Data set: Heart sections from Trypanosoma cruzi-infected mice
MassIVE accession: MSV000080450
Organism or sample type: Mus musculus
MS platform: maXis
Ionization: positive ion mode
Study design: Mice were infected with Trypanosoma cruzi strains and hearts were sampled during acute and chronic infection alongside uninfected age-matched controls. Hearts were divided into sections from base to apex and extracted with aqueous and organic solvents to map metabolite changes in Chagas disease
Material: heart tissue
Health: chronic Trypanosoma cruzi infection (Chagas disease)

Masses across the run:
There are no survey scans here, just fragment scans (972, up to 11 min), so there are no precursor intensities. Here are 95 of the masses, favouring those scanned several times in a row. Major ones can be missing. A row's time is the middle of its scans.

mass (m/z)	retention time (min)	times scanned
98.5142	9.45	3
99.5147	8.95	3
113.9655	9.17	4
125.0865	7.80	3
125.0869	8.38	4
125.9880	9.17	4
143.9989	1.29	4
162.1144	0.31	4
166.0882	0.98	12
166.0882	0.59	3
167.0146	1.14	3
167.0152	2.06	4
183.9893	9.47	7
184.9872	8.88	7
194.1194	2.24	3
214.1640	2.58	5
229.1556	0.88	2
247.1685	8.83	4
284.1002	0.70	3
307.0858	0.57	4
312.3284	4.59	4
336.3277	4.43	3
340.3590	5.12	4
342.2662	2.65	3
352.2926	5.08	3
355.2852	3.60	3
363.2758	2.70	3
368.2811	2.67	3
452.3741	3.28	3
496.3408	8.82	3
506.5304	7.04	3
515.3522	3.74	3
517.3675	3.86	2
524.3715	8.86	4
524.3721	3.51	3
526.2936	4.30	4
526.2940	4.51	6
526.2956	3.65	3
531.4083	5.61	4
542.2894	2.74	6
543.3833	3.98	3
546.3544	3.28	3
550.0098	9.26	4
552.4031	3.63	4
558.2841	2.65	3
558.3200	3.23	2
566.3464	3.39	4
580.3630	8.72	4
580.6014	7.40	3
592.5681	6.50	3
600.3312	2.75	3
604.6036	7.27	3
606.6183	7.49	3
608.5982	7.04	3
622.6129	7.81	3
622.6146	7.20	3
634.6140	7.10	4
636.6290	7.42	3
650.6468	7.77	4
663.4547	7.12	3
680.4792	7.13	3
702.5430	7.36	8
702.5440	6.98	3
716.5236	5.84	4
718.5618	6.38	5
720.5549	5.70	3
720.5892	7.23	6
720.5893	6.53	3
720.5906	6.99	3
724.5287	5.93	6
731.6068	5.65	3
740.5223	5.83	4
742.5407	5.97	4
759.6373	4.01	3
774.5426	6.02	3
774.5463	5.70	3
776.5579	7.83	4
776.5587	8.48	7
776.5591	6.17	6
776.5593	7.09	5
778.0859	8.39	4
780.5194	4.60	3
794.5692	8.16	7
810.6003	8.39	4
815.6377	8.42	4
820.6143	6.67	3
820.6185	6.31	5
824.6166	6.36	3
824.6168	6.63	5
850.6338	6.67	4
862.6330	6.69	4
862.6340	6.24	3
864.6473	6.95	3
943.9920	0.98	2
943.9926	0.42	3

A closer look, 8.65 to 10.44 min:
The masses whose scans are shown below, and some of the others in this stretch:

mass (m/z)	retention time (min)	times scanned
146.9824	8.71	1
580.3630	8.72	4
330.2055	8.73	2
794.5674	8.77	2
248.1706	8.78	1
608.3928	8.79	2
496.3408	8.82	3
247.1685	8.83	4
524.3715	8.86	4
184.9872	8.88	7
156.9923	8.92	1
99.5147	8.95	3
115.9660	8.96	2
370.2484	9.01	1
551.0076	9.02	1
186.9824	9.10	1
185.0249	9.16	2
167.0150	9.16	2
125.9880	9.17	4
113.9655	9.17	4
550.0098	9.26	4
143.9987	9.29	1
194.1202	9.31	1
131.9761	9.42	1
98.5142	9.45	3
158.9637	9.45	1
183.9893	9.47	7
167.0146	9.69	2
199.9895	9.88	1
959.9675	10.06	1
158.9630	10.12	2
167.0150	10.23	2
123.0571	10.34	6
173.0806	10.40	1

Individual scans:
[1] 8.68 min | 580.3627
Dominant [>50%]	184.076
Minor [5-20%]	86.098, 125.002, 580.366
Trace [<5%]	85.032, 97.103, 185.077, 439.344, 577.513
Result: Ion C28H55NO9P+, likely [M+H]+ of C28H54NO9P; structure open. Class: Glycerophospholipids.
Assigned peaks:
580.366 = C28H55NO9P+ (precursor)
439.344 = C26H47O5+ (loss of C2H8NO4P)
86.098 = C5H12N+

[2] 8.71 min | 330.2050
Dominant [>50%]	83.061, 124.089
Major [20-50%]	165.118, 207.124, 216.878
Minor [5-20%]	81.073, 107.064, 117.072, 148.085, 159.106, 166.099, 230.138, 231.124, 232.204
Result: Small ions: 83.061 C4H7N2+.

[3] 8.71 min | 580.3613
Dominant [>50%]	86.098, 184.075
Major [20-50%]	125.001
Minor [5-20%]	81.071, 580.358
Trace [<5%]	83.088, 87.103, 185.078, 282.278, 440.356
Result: Ion C28H55NO9P+, likely [M+H]+ of C28H54NO9P; structure open. Class: Glycerophospholipids. A better scan would help confirm this.
Assigned peaks:
580.358 = C28H55NO9P+ (precursor)
282.278 = C18H36NO+

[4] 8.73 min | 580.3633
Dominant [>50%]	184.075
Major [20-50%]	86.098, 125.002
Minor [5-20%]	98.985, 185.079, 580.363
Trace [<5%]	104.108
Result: Ion C28H55NO9P+, likely [M+H]+ of C28H54NO9P; structure open. Class: Glycerophospholipids.

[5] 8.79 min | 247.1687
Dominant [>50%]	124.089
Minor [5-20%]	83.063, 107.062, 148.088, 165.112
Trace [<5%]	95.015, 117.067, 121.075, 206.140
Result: Best ion formula, uncertain: C16H23O2+.
Assigned peaks:
148.088 = C10H12O+•

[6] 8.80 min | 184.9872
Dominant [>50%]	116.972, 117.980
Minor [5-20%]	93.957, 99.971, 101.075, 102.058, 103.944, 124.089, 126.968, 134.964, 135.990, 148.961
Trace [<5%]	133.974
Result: Reads as inorganic or metal-containing ion. A better scan would help confirm this.

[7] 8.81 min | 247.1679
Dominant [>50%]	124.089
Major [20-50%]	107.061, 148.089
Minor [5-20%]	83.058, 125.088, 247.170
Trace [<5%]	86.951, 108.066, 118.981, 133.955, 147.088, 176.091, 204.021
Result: Ion formula C12H19N6+; adduct and structure open. A better scan would help confirm this. Much of the strong signal is not assigned to this ion.

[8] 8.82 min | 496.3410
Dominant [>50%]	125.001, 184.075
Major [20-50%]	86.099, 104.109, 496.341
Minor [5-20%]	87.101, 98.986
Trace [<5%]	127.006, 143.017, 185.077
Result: Ion formula C24H51NO7P+; adduct and structure open. A better scan would help confirm this.

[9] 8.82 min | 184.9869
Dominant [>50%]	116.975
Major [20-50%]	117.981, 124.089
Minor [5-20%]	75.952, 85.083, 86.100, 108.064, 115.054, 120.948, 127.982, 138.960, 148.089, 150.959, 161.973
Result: Reads as inorganic or metal-containing ion. A better scan would help confirm this.

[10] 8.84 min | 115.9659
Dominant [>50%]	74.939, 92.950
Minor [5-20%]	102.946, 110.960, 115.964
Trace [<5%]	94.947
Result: Reads as inorganic or metal-containing ion.

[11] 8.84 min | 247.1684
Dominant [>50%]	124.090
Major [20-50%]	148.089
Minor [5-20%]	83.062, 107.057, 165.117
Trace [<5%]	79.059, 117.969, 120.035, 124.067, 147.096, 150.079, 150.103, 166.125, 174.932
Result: Ion formula C12H19N6+; adduct and structure open. A better scan would help confirm this. Much of the strong signal is not assigned to this ion.

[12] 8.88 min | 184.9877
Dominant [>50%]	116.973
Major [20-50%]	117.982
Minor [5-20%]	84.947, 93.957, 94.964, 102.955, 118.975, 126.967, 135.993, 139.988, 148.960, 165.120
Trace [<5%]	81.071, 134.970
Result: Reads as inorganic or metal-containing ion.

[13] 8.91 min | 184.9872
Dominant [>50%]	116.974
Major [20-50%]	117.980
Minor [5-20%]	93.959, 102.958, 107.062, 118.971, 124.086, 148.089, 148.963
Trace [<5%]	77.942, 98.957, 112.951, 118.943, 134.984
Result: Reads as inorganic or metal-containing ion.

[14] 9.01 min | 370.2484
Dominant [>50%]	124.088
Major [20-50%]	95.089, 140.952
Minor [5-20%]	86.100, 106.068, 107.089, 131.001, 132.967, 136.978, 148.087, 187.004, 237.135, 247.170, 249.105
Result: No confident match or formula.

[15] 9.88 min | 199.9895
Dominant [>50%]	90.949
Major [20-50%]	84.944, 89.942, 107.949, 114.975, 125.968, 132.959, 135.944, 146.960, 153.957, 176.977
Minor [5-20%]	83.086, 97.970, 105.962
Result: Reads as inorganic or metal-containing ion. A better scan would help confirm this.

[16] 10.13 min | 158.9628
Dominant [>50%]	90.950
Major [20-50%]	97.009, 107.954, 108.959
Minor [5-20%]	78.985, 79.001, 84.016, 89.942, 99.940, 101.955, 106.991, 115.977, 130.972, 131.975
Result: Reads as salt cluster ion.

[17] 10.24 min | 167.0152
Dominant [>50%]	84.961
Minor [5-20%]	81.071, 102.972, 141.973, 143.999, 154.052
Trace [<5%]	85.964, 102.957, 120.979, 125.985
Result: Reads as inorganic or metal-containing ion.

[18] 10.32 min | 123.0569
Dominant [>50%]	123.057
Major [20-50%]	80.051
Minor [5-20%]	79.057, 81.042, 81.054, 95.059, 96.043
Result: Precursor loses HNCO to 80.051. Small ions: 80.051 C5H6N+.

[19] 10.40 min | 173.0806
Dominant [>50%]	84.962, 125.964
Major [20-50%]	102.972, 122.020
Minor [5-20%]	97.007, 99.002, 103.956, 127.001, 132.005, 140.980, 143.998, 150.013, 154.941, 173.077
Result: Best ion formula, uncertain: C8H13O4+. This spectrum alone may not be enough to confirm it. Much of the strong signal is not assigned to this ion.

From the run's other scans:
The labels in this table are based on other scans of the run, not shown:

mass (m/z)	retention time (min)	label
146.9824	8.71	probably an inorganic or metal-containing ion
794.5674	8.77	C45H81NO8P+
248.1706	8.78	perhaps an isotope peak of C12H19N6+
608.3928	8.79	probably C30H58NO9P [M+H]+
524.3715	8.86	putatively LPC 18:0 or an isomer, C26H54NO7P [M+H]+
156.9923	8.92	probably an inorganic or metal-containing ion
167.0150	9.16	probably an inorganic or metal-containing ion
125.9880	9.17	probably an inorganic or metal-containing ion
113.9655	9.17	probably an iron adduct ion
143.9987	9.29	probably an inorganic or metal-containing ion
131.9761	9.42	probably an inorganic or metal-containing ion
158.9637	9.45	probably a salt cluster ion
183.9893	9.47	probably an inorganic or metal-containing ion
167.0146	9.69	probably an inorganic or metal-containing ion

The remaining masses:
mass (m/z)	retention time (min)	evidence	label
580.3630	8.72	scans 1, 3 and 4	probably C28H54NO9P [M+H]+
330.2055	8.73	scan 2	no label
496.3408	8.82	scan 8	probably C24H51NO7P+
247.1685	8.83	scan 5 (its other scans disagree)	tentatively C16H23O2+
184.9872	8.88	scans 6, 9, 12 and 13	probably an inorganic or metal-containing ion
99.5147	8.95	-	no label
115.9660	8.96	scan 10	probably an inorganic or metal-containing ion
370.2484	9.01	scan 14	no label
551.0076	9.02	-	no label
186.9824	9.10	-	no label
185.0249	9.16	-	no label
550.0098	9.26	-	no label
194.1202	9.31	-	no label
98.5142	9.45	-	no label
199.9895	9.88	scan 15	probably an inorganic or metal-containing ion
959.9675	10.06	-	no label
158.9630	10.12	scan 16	probably a salt cluster ion
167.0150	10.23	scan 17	probably an inorganic or metal-containing ion
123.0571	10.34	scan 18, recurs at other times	no label (perhaps background, or a peak's tail)
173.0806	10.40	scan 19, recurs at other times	tentatively C8H13O4+ (the spectrum may be mixed) (perhaps background, or a peak's tail)